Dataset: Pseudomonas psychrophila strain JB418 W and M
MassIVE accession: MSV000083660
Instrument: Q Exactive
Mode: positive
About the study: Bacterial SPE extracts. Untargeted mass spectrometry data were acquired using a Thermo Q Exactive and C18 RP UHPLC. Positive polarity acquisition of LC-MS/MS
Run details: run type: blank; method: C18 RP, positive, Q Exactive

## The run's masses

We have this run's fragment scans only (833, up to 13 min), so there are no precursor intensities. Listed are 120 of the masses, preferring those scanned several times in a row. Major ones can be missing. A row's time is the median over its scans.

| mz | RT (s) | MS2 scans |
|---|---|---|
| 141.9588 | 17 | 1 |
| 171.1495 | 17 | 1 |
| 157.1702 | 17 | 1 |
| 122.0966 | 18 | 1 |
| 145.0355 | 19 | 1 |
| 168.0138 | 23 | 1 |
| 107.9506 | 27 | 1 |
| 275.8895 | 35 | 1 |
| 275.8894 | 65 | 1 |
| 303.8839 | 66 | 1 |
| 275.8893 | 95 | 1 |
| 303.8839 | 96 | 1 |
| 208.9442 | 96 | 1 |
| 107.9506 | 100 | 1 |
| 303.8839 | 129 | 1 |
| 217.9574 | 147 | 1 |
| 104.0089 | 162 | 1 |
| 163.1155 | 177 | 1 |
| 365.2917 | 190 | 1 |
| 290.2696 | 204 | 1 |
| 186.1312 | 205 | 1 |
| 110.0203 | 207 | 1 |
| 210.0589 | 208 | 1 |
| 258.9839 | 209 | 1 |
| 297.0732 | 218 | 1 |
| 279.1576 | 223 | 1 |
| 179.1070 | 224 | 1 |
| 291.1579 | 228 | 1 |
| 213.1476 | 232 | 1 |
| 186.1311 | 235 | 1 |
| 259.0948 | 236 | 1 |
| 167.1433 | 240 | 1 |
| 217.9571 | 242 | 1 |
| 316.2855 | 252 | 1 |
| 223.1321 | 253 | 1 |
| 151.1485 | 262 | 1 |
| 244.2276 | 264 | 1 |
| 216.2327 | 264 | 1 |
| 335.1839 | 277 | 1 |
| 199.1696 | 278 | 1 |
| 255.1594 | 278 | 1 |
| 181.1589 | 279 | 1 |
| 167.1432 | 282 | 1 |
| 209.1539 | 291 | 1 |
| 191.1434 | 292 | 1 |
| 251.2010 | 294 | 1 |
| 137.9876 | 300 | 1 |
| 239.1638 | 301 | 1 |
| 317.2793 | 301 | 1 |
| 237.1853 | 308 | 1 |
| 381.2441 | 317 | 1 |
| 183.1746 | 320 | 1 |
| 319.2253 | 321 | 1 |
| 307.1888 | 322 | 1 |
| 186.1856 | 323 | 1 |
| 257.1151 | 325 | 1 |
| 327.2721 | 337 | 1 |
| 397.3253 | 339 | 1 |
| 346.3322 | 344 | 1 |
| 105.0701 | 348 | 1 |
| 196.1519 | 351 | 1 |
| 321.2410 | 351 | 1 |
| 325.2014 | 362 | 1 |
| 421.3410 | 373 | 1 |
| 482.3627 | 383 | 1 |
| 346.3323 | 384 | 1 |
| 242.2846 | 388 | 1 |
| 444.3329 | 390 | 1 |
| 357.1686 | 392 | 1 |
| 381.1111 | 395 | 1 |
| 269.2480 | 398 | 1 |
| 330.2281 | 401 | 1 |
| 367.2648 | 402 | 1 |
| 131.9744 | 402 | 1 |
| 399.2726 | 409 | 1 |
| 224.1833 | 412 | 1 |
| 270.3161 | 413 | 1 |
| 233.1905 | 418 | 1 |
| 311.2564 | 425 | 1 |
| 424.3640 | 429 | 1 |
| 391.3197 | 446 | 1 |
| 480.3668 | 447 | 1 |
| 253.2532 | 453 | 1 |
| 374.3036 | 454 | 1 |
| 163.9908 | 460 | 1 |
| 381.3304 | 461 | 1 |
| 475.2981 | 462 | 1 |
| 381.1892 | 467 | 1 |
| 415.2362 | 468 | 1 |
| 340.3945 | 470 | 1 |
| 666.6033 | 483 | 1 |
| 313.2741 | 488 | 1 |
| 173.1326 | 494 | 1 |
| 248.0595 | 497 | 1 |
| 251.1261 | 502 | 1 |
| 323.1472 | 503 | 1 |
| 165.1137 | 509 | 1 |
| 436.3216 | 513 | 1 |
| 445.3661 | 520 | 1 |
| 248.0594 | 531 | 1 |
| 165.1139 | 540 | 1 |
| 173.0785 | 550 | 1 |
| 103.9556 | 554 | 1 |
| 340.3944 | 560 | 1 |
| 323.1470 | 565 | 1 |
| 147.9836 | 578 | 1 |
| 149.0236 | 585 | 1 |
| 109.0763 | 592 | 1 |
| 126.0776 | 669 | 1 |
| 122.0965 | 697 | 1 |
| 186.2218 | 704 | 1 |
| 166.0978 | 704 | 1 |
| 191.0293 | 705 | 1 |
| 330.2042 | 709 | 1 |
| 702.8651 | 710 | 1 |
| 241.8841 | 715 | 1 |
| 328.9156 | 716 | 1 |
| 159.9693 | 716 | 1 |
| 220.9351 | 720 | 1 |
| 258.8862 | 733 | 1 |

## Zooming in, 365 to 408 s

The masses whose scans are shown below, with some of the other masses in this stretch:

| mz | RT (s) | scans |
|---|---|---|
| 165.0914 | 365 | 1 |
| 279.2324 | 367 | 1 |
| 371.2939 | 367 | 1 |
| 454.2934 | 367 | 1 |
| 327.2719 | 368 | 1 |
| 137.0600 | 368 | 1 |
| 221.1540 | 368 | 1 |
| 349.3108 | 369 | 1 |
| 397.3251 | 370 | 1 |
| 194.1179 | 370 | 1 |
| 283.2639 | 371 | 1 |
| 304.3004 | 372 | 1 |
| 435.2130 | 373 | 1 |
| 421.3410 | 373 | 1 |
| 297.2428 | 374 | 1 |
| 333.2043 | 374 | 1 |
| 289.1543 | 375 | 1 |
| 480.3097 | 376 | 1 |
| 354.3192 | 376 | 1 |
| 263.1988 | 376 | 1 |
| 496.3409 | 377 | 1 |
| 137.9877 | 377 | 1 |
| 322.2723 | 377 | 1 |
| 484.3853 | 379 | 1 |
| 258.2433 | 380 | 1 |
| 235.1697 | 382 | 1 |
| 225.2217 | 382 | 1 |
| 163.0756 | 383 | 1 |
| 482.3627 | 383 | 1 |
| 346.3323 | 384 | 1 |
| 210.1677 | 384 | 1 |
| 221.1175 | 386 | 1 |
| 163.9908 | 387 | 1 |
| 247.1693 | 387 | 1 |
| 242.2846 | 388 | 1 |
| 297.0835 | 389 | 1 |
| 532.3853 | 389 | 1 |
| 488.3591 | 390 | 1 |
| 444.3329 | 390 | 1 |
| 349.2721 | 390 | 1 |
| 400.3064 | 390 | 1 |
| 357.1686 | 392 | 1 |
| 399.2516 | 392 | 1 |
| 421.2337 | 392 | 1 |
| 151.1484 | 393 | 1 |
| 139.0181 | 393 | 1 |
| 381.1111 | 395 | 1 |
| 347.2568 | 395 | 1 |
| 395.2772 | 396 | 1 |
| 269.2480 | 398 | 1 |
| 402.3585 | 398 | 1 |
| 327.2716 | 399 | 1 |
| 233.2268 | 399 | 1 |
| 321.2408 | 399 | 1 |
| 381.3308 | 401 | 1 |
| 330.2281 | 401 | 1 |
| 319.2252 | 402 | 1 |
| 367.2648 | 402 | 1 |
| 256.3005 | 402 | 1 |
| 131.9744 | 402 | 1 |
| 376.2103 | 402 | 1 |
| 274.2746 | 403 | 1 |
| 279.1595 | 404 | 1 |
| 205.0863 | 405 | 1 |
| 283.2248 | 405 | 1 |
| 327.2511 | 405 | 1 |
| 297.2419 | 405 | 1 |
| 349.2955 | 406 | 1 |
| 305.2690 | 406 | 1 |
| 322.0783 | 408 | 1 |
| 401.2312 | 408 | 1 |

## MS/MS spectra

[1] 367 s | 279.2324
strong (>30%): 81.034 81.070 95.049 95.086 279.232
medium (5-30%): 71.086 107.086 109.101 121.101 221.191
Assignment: Ion formula C18H31O2+; adduct and structure open.
Peak formulas, by exact mass:
  71.086: C5H11+
  81.034: C5H5O+ loss of C13H26O
  81.070: C6H9+ loss of C12H22O2
  95.049: C6H7O+ loss of C12H24O
  95.086: C7H11+ loss of C11H20O2
  107.086: C8H11+ loss of C10H20O2
  109.101: C8H13+ loss of C10H18O2
  121.101: C9H13+ loss of C9H18O2
  221.191: C15H25O+ loss of C3H6O
  279.232: C18H31O2+ (precursor)

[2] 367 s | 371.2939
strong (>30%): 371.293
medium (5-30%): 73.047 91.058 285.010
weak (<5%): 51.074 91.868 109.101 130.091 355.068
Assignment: Reads as siloxane background ion.

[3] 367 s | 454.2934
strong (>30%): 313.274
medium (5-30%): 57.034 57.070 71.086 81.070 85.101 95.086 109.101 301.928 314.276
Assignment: Level 3: LPE 16:0 | C21H44NO7P | [M+H]+.
Peak formulas, by exact mass:
  57.034: C3H5O+
  57.070: C4H9+
  71.086: C5H11+
  81.070: C6H9+
  85.101: C6H13+
  95.086: C7H11+
  109.101: C8H13+
  313.274: C19H37O3+ loss of C2H8NO4P

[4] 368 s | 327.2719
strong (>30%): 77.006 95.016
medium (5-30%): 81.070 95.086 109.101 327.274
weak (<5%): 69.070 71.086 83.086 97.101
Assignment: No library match. Formula: undetermined. Low-mass fragments fit 109.101 C8H13+, 95.086 C7H11+, 81.070 C6H9+.

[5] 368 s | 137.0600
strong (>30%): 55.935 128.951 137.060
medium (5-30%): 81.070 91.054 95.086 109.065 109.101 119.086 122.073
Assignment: Ion formula C8H9O2+; adduct and structure open.

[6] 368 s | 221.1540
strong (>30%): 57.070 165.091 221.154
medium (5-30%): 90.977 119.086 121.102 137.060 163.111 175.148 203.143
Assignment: [M+H]+ of C14H20O2; best candidate, uncertain: 2,6-Di-tert-butyl-1,4-benzoquinone, CC(C)(C)C1=CC(=O)C=C(C(C)(C)C)C1=O.
Peak formulas, by exact mass:
  57.070: C4H9+ loss of C10H12O2
  119.086: C9H11+ loss of C5H10O2
  121.102: C9H13+ loss of C5H8O2
  137.060: C8H9O2+ loss of C6H12
  163.111: C11H15O+ loss of C3H6O
  165.091: C10H13O2+ loss of C4H8
  175.148: C13H19+ loss of CH2O2
  203.143: C14H19O+ loss of H2O
  221.154: C14H21O2+ (precursor)
Structure candidates for C14H20O2 [M+H]+, most likely first:
  0.59 2,6-Di-tert-butyl-1,4-benzoquinone, CC(C)(C)C1=CC(=O)C=C(C(C)(C)C)C1=O
  0.13 CC(C)(C)C1=CC(=O)C(C(C)(C)C)=CC1=O
  0.05 3,5-Di-tert-butyl-o-benzoquinone, CC(C)(C)C1=CC(=O)C(=O)C(C(C)(C)C)=C1
  0.23 something else

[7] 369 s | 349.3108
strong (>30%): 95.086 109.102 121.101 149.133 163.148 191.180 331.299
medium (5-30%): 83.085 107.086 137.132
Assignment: Ion formula C23H41O2+; adduct and structure open.
Peak formulas, by exact mass:
  83.085: C6H11+
  95.086: C7H11+
  107.086: C8H11+
  109.102: C8H13+
  121.101: C9H13+
  137.132: C10H17+
  149.133: C11H17+
  163.148: C12H19+ loss of C11H22O2
  191.180: C14H23+ loss of C9H18O2
  331.299: C23H39O+ loss of H2O

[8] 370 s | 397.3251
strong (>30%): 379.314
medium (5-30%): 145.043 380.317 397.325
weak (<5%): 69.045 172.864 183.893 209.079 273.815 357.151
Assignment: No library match. Candidate ion formulas, none certain: C23H45N2OS+, score 0.13. Mass differences fit H2O to 379.314.

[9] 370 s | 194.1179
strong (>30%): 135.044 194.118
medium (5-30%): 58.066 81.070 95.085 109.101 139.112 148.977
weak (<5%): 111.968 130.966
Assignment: Ion formula C11H16NO2+; adduct and structure open.
Peak formulas, by exact mass:
  58.066: C3H8N+ loss of C8H8O2
  81.070: C6H9+ loss of C5H7NO2
  95.085: C7H11+ loss of C4H5NO2
  109.101: C8H13+ loss of C3H3NO2
  135.044: C8H7O2+ loss of C3H9N
  139.112: C9H15O+ loss of C2HNO
  194.118: C11H16NO2+ (precursor)
Structure candidates for C11H16NO2 [M]+, most likely first:
  0.33 (3-carboxyphenyl)methyl-trimethylazanium, C[N+](C)(C)Cc1cccc(C(=O)O)c1
  0.15 (4-carboxyphenyl)methyl-trimethylazanium, C[N+](C)(C)Cc1ccc(C(=O)O)cc1
  0.52 something else

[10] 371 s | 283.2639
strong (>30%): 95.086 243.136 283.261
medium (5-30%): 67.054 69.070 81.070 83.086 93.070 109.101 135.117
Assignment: C18H35O2+; most likely C18H34O2 as [M+H]+. No structure assigned.
Peak formulas, by exact mass:
  67.054: C5H7+
  69.070: C5H9+
  81.070: C6H9+
  83.086: C6H11+
  93.070: C7H9+
  95.086: C7H11+ loss of C11H24O2
  109.101: C8H13+ loss of C10H22O2
  135.117: C10H15+
  283.261: C18H35O2+ (precursor)

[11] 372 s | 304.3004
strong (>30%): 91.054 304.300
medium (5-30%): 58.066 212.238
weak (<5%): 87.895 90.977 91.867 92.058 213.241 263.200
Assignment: [M]+ of C21H38N: Benzododecinium, CCCCCCCCCCCC[N+](C)(C)Cc1ccccc1, or an isomer much like it. Class: Benzene and substituted derivatives.
Peak formulas, by exact mass:
  58.066: C3H8N+
  91.054: C7H7+
  212.238: C14H30N+ loss of C7H8
  304.300: C21H38N+ (precursor)

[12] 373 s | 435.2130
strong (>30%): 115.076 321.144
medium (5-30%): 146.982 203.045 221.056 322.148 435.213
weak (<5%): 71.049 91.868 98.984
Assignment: C18H37NaO8P+; most likely C18H37O8P as [M+Na]+. No structure assigned. Class: Organic phosphoric acids and derivatives.
Peak formulas, by exact mass:
  115.076: C6H11O2+
  146.982: C2H5NaO4P+
  203.045: C6H13NaO4P+
  221.056: C6H15NaO5P+
  321.144: C12H27NaO6P+ loss of C6H10O2
  435.213: C18H37NaO8P+ (precursor)
Structure candidates for C18H37O8P [M+Na]+, most likely first:
  0.11 bis(2-butoxyethyl) 2-(4-oxobutoxy)ethyl phosphate, CCCCOCCOP(=O)(OCCOCCCC)OCCOCCCC=O
  0.08 CCCCOCCOP(=O)(OCCOCCCC)OCCOC(=O)CCC (in silico)
  0.03 CCCCOCCOP(=O)(OCCOCCCC)OCCOC(=O)C(C)C (in silico)
  0.78 something else

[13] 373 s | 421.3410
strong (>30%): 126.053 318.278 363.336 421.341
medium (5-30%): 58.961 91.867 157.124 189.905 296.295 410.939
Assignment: [M+Na]+ of C23H46N2O3; probably pendecamaine, CCCCCCCCCCCCCCCC(=O)NCCC[N+](C)(C)CC(=O)[O-] or a near isomer.
Peak formulas, by exact mass:
  126.053: C4H9NNaO2+
  296.295: C19H38NO+ loss of C4H8NNaO2
  318.278: C19H37NNaO+ loss of C4H9NO2
  363.336: C21H44N2NaO+ loss of C2H2O2
  421.341: C23H46N2NaO3+ (precursor)

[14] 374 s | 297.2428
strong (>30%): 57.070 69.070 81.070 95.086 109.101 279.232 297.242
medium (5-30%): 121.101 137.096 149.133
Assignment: Ion formula C18H33O3+; adduct and structure open.
Peak formulas, by exact mass:
  57.070: C4H9+
  69.070: C5H9+
  81.070: C6H9+
  95.086: C7H11+
  109.101: C8H13+ loss of C10H20O3
  121.101: C9H13+ loss of C9H20O3
  137.096: C9H13O+ loss of C9H20O2
  149.133: C11H17+ loss of C7H16O3
  279.232: C18H31O2+ loss of H2O
  297.242: C18H33O3+ (precursor)

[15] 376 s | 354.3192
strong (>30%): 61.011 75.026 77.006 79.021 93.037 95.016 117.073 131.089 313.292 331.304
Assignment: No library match. Formula: undetermined.

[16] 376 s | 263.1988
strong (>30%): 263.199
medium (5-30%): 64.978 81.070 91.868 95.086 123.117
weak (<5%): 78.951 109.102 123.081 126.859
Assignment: Ion formula C15H28NaO2+; adduct and structure open. Another ion of the same compound would help confirm this.

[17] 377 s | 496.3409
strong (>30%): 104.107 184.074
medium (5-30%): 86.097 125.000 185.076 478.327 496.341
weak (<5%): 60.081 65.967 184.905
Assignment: lysophosphatidylcholine; LPC 16:0; C24H50NO7P; [M+H]+.
Peak formulas, by exact mass:
  60.081: C3H10N+
  86.097: C5H12N+
  104.107: C5H14NO+
  125.000: C2H6O4P+
  184.074: C5H15NO4P+
  496.341: C24H51NO7P+ (precursor)

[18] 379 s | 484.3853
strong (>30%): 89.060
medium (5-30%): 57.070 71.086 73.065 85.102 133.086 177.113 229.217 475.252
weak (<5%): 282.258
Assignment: [M+NH4]+ of C24H50O8; a weak lead is CCCCCCCCCCOCCOCCOCCOCCOCCOCCOCCO or something close to it. Class: Organooxygen compounds.
Peak formulas, by exact mass:
  57.070: C4H9+
  71.086: C5H11+
  73.065: C4H9O+
  85.102: C6H13+
  89.060: C4H9O2+
  133.086: C6H13O3+
  177.113: C8H17O4+
  229.217: C14H29O2+

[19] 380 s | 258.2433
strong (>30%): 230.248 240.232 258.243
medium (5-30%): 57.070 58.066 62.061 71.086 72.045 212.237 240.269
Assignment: C15H32NO2+; most likely C15H31NO2 as [M+H]+. No structure assigned. Class: Carboxylic acids and derivatives.
Peak formulas, by exact mass:
  57.070: C4H9+
  58.066: C3H8N+
  62.061: C2H8NO+ loss of C13H24O
  71.086: C5H11+ loss of C10H21NO2
  72.045: C3H6NO+ loss of C12H26O
  212.237: C14H30N+ loss of CH2O2
  230.248: C14H32NO+ loss of CO
  240.232: C15H30NO+ loss of H2O
  258.243: C15H32NO2+ (precursor)
Structure candidates for C15H31NO2 [M+H]+, most likely first:
  0.20 CCCCCCCCCCCCN(C=O)CCO (in silico)
  0.80 something else

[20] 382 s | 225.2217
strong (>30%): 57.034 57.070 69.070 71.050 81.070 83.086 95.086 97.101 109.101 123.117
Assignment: Ion formula C15H29O+; adduct and structure open.
Peak formulas, by exact mass:
  57.034: C3H5O+ loss of C12H24
  57.070: C4H9+ loss of C11H20O
  69.070: C5H9+ loss of C10H20O
  71.050: C4H7O+ loss of C11H22
  81.070: C6H9+ loss of C9H20O
  83.086: C6H11+ loss of C9H18O
  95.086: C7H11+ loss of C8H18O
  97.101: C7H13+ loss of C8H16O
  109.101: C8H13+ loss of C7H16O
  123.117: C9H15+ loss of C6H14O
Structure candidates, most likely first:
  0.08 pentadec-2-en-4-one, CC=CC(=O)CCCCCCCCCCC as [M+H]+
  0.04 2-hydroxypentadecan-4-one, CCCCCCCCCCCC(=O)CC(C)O as [M+H-H2O]+
  0.03 1-hydroxypentadecan-4-one, CCCCCCCCCCCC(=O)CCCO as [M+H-H2O]+
  0.03 pentadec-3-en-2-one, CCCCCCCCCCCC=CC(C)=O as [M+H]+
  0.82 something else

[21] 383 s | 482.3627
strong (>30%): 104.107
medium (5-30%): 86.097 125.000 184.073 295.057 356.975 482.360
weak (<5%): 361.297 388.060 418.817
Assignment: Likely the lipid LPC O-16:0 (C24H52NO6P, [M+H]+).
Peak formulas, by exact mass:
  86.097: C5H12N+
  104.107: C5H14NO+
  125.000: C2H6O4P+
  184.073: C5H15NO4P+
  482.360: C24H53NO6P+ (precursor)

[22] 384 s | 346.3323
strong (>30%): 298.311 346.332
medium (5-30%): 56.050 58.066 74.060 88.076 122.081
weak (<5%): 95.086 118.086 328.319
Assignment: [M+H]+ of C20H43NO3; a weak lead is N,N-bis(2-hydroxyethyl)hexadecan-1-amine oxide, CCCCCCCCCCCCCCCC[N+]([O-])(CCO)CCO or something close to it. Class: Organonitrogen compounds.
Peak formulas, by exact mass:
  56.050: C3H6N+
  58.066: C3H8N+
  74.060: C3H8NO+
  88.076: C4H10NO+
  95.086: C7H11+
  118.086: C5H12NO2+
  122.081: C4H12NO3+
  298.311: C19H40NO+ loss of CH4O2
  346.332: C20H44NO3+ (precursor)

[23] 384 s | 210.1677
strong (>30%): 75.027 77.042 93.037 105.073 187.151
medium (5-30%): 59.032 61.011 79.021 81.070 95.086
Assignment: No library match. Formula: undetermined.

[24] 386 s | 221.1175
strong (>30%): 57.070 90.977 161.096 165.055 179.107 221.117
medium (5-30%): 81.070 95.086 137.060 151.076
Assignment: Ion formula C13H17O3+; adduct and structure open.
Peak formulas, by exact mass:
  57.070: C4H9+ loss of C9H8O3
  81.070: C6H9+ loss of C7H8O3
  95.086: C7H11+ loss of C6H6O3
  137.060: C8H9O2+ loss of C5H8O
  151.076: C9H11O2+ loss of C4H6O
  161.096: C11H13O+ loss of C2H4O2
  165.055: C9H9O3+ loss of C4H8
  179.107: C11H15O2+ loss of C2H2O
  221.117: C13H17O3+ (precursor)

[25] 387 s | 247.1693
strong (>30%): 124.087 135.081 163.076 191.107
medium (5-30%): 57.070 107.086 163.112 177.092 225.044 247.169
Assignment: Ion formula probably C16H23O2+.
Peak formulas, by exact mass:
  57.070: C4H9+ loss of C12H14O2
  107.086: C8H11+ loss of C8H12O2
  135.081: C9H11O+ loss of C7H12O
  163.076: C10H11O2+ loss of C6H12
  163.112: C11H15O+ loss of C5H8O
  177.092: C11H13O2+ loss of C5H10
  191.107: C12H15O2+ loss of C4H8
  247.169: C16H23O2+ (precursor)

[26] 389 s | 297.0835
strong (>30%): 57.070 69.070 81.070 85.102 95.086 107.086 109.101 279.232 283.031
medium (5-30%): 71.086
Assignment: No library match. Formula: undetermined. Low-mass fragments fit 107.086 C8H11+, 95.086 C7H11+, 85.102 C6H13+, 81.070 C6H9+, 71.086 C5H11+, 69.070 C5H9+.

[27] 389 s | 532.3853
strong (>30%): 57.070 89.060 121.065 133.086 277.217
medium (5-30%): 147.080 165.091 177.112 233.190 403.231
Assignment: Likely CC(C)(C)CC(C)(C)c1ccc(OCCOCCOCCOCCOCCOCCOCCO)cc1 (C28H50O8, [M+NH4]+). Class: Benzene and substituted derivatives.
Peak formulas, by exact mass:
  57.070: C4H9+ (*C(C)(C)C)
  121.065: C8H9O+
  147.080: C10H11O+
  165.091: C10H13O2+
  233.190: C16H25O+ (*CCOc1ccc(C(C)(C)CC(C)(C)C)cc1)
  277.217: C18H29O2+ (*CCOCCOc1ccc(C(C)(C)CC(C)(C)C)cc1)
Structure candidates for C28H50O8 [M+NH4]+, most likely first:
  0.77 CC(C)(C)CC(C)(C)c1ccc(OCCOCCOCCOCCOCCOCCOCCO)cc1
  0.23 something else

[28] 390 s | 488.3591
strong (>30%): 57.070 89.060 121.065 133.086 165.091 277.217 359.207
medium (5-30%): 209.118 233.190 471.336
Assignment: Likely CC(C)(C)CC(C)(C)c1ccc(OCCOCCOCCOCCOCCOCCO)cc1 (C26H46O7, [M+NH4]+). Class: Benzene and substituted derivatives.
Peak formulas, by exact mass:
  57.070: C4H9+ (*C(C)(C)C)
  121.065: C8H9O+
  165.091: C10H13O2+
  209.118: C12H17O3+
  233.190: C16H25O+ (*CCOc1ccc(C(C)(C)CC(C)(C)C)cc1)
  359.207: C18H31O7+ (*c1ccc(OCCOCCOCCOCCOCCOCCO)cc1)
Structure candidates for C26H46O7 [M+NH4]+, most likely first:
  0.78 CC(C)(C)CC(C)(C)c1ccc(OCCOCCOCCOCCOCCOCCO)cc1
  0.22 something else

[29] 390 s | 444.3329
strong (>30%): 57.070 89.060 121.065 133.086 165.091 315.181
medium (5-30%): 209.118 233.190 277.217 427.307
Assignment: Likely CC(C)(C)CC(C)(C)c1ccc(OCCOCCOCCOCCOCCO)cc1 (C24H42O6, [M+NH4]+). Class: Benzene and substituted derivatives.
Peak formulas, by exact mass:
  57.070: C4H9+ (*C(C)(C)C)
  121.065: C8H9O+
  165.091: C10H13O2+
  209.118: C12H17O3+
  233.190: C16H25O+ (*CCOc1ccc(C(C)(C)CC(C)(C)C)cc1)
  315.181: C16H27O6+ (*c1ccc(OCCOCCOCCOCCOCCO)cc1)
  427.307: C24H43O6+ loss of NH3
Structure candidates for C24H42O6 [M+NH4]+, most likely first:
  0.76 CC(C)(C)CC(C)(C)c1ccc(OCCOCCOCCOCCOCCO)cc1
  0.24 something else

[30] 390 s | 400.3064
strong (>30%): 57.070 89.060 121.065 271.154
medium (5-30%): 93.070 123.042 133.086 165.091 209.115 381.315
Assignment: Likely Triton X-45(n=4), CC(C)(C)CC(C)(C)c1ccc(OCCOCCOCCOCCO)cc1 (C22H38O5, [M+NH4]+). Class: Benzene and substituted derivatives.
Peak formulas, by exact mass:
  57.070: C4H9+ (*C(C)(C)C)
  93.070: C7H9+
  121.065: C8H9O+
  165.091: C10H13O2+
  271.154: C14H23O5+ (*c1ccc(OCCOCCOCCOCCO)cc1)
Structure candidates for C22H38O5 [M+NH4]+, most likely first:
  0.78 Triton X-45(n=4), CC(C)(C)CC(C)(C)c1ccc(OCCOCCOCCOCCO)cc1
  0.22 something else

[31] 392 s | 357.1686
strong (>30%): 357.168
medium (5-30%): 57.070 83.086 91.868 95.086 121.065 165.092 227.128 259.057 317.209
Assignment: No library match. Formula: undetermined. Low-mass fragments fit 121.065 C8H9O+, 95.086 C7H11+, 83.086 C6H11+.

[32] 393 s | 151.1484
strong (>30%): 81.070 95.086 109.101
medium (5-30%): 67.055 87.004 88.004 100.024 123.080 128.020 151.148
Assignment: Ion formula C11H19+; adduct and structure open.
Peak formulas, by exact mass:
  67.055: C5H7+ loss of C6H12
  81.070: C6H9+ loss of C5H10
  95.086: C7H11+ loss of C4H8
  109.101: C8H13+ loss of C3H6
  151.148: C11H19+ (precursor)

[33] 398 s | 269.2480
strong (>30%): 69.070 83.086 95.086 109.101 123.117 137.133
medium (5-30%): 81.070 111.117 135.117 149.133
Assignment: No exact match. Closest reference: FA 18:1 ([M+H]+ 283.2632), shifted by -14.0157 (-CH2). Formula C17H32O2, [M+H]+. Suggests one CH2 fewer (demethylated form or lower homolog). The formula is firmer than the structure.
Peak formulas, by exact mass:
  69.070: C5H9+
  81.070: C6H9+ loss of C11H24O2
  83.086: C6H11+ loss of C11H22O2
  95.086: C7H11+ loss of C10H22O2
  109.101: C8H13+ loss of C9H20O2
  111.117: C8H15+ loss of C9H18O2
  123.117: C9H15+ loss of C8H18O2
  135.117: C10H15+
  137.133: C10H17+ loss of C7H16O2

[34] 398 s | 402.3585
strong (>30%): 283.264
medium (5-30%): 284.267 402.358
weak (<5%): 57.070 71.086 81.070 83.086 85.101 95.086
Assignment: Ion formula C23H48NO4+; adduct and structure open.
Peak formulas, by exact mass:
  283.264: C18H35O2+ loss of C5H13NO2
  402.358: C23H48NO4+ (precursor)

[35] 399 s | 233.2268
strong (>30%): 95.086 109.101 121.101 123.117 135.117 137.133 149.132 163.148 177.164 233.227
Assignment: Comes out with scan 33, and the two masses fit one molecule, C17H32O2, as [M+H]+ there and [M+H-2H2O]+ here. So this ion is probably C17H29+.
Peak formulas, by exact mass:
  95.086: C7H11+ loss of C10H18
  109.101: C8H13+ loss of C9H16
  121.101: C9H13+ loss of C8H16
  123.117: C9H15+ loss of C8H14
  135.117: C10H15+ loss of C7H14
  137.133: C10H17+ loss of C7H12
  149.132: C11H17+ loss of C6H12
  163.148: C12H19+ loss of C5H10
  177.164: C13H21+ loss of C4H8
  233.227: C17H29+ (precursor)

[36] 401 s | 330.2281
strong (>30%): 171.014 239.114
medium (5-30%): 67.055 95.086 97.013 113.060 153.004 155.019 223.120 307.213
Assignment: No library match. Formula: undetermined. Low-mass fragments fit 113.060 C6H9O2+, 95.086 C7H11+, 67.055 C5H7+.

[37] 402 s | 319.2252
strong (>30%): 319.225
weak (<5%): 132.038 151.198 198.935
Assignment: Ion formula probably C18H32NaO3+. Another ion of the same compound would help confirm this.

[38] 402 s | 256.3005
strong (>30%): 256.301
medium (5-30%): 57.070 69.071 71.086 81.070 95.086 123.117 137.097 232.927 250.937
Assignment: Ion formula C17H38N+; adduct and structure open.

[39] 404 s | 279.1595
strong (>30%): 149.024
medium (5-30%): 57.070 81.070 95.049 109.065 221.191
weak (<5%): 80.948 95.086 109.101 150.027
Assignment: C16H23O4+; most likely C16H22O4 as [M+H]+. No structure assigned. Class: Benzene and substituted derivatives.
Peak formulas, by exact mass:
  57.070: C4H9+
  81.070: C6H9+ loss of C10H14O4
  95.049: C6H7O+ loss of C10H16O3
  95.086: C7H11+ loss of C9H12O4
  109.065: C7H9O+ loss of C9H14O3
  149.024: C8H5O3+ loss of C8H18O

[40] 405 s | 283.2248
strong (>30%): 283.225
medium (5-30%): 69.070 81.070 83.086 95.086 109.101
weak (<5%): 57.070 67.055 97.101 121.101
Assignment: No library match. Formula: undetermined. Low-mass fragments fit 121.101 C9H13+, 97.101 C7H13+, 83.086 C6H11+, 81.070 C6H9+, 69.070 C5H9+, 67.055 C5H7+, 57.070 C4H9+.

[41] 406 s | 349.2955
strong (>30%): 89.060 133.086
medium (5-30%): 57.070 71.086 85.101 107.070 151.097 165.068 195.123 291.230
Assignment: [M+H]+ of C19H40O5; probably 2-[2-[2-(2-undecoxyethoxy)ethoxy]ethoxy]ethanol, CCCCCCCCCCCOCCOCCOCCOCCO or a near isomer. Class: Organooxygen compounds.
Peak formulas, by exact mass:
  57.070: C4H9+
  71.086: C5H11+
  85.101: C6H13+
  107.070: C4H11O3+
  151.097: C6H15O4+ loss of C13H26O
  195.123: C8H19O5+ loss of C11H22

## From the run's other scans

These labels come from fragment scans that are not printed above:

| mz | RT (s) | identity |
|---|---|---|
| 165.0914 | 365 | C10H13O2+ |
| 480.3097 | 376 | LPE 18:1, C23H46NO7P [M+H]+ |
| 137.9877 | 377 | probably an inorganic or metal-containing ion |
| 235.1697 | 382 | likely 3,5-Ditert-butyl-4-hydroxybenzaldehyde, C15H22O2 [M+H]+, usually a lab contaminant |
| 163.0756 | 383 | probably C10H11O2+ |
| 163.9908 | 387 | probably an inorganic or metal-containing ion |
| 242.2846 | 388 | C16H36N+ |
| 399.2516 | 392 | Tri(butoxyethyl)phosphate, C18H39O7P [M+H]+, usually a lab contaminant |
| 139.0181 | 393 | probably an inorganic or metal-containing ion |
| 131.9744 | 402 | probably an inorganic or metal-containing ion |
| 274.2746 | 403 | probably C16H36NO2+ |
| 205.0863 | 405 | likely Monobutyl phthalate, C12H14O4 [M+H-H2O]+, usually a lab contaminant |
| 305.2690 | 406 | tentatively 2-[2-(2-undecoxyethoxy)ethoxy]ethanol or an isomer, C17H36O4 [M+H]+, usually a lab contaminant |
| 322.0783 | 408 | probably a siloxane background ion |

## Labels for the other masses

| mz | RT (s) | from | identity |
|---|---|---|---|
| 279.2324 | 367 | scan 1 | C18H31O2+ |
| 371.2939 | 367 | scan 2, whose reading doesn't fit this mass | not assigned |
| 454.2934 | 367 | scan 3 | LPE 16:0, C21H44NO7P [M+H]+ |
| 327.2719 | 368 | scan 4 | not assigned |
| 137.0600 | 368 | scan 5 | probably C8H9O2+ |
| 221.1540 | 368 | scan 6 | tentatively 2,6-Di-tert-butyl-1,4-benzoquinone, C14H20O2 [M+H]+, usually a lab contaminant |
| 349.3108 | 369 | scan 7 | C23H41O2+ |
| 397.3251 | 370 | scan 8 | not assigned |
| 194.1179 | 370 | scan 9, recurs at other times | C11H16NO2+ (perhaps background, or a peak's tail) |
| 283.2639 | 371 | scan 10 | probably C18H34O2 [M+H]+ |
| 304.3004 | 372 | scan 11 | Benzododecinium or an isomer, C21H38N [M]+, usually a lab contaminant |
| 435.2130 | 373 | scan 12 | probably C18H37O8P [M+Na]+ |
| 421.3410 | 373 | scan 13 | likely pendecamaine or an isomer, C23H46N2O3 [M+Na]+, usually a lab contaminant |
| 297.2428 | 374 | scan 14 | C18H33O3+ |
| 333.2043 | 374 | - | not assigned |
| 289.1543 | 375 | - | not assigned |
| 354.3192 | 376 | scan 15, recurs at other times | not assigned (perhaps background, or a peak's tail) |
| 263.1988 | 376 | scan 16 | probably C15H28NaO2+ |
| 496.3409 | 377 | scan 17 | LPC 16:0, C24H50NO7P [M+H]+ |
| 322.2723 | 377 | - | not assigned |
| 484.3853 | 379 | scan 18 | tentatively CCCCCCCCCCOCCOCCOCCOCCOCCOCCOCCO or an isomer, C24H50O8 [M+NH4]+, usually a lab contaminant |
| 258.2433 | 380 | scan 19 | probably C15H31NO2 [M+H]+ |
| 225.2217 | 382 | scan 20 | C15H29O+ |
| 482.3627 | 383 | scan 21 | likely LPC O-16:0, C24H52NO6P [M+H]+ |
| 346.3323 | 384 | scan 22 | tentatively N,N-bis(2-hydroxyethyl)hexadecan-1-amine oxide or an isomer, C20H43NO3 [M+H]+, usually a lab contaminant |
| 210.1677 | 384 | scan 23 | not assigned |
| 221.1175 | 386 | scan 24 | C13H17O3+ |
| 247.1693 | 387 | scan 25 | tentatively C16H23O2+ |
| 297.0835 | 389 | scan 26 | not assigned |
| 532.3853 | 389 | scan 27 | likely CC(C)(C)CC(C)(C)c1ccc(OCCOCCOCCOCCOCCOCCOCCO)cc1, C28H50O8 [M+NH4]+, usually a lab contaminant |
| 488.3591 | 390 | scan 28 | likely CC(C)(C)CC(C)(C)c1ccc(OCCOCCOCCOCCOCCOCCO)cc1, C26H46O7 [M+NH4]+, usually a lab contaminant |
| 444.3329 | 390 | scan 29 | likely CC(C)(C)CC(C)(C)c1ccc(OCCOCCOCCOCCOCCO)cc1, C24H42O6 [M+NH4]+, usually a lab contaminant |
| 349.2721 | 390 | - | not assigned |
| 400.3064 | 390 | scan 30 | likely Triton X-45(n=4), C22H38O5 [M+NH4]+, usually a lab contaminant |
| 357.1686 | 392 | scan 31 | not assigned |
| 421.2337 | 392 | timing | probably [M+Na]+ of the molecule that gives 399.2516 (Tri(butoxyethyl)phosphate), usually a lab contaminant |
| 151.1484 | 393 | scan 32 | C11H19+ |
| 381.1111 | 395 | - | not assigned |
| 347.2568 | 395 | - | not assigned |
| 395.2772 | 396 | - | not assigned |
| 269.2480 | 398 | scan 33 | probably C17H32O2 [M+H]+ |
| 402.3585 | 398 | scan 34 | C23H48NO4+ |
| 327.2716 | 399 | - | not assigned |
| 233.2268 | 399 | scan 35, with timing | probably [M+H-2H2O]+ of the molecule that gives 269.2480 (C17H32O2) |
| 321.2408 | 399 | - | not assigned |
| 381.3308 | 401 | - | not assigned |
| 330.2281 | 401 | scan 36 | not assigned |
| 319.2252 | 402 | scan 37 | tentatively C18H32NaO3+ |
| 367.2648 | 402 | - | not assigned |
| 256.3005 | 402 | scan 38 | probably C17H38N+ |
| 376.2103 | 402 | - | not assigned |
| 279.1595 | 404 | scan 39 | probably C16H22O4 [M+H]+ |
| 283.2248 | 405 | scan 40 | not assigned |
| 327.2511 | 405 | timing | probably [M+Na]+ of the molecule that gives 305.2690 (tentatively 2-[2-(2-undecoxyethoxy)ethoxy]ethanol or an isomer), usually a lab contaminant |
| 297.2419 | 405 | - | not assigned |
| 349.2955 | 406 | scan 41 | likely 2-[2-[2-(2-undecoxyethoxy)ethoxy]ethoxy]ethanol or an isomer, C19H40O5 [M+H]+, usually a lab contaminant |
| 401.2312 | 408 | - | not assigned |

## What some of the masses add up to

- At 392 s, 2 masses probably come from one molecule, Tri(butoxyethyl)phosphate (C18H39O7P), usually a lab contaminant: 399.2516 [M+H]+ and 421.2337 [M+Na]+.
- At 398 s, 2 masses probably come from one molecule, C17H32O2: 269.2480 [M+H]+ and 233.2268 [M+H-2H2O]+.
- At 406 s, 2 masses probably come from one molecule, tentatively 2-[2-(2-undecoxyethoxy)ethoxy]ethanol or an isomer (C17H36O4), usually a lab contaminant: 305.2690 [M+H]+ and 327.2511 [M+Na]+.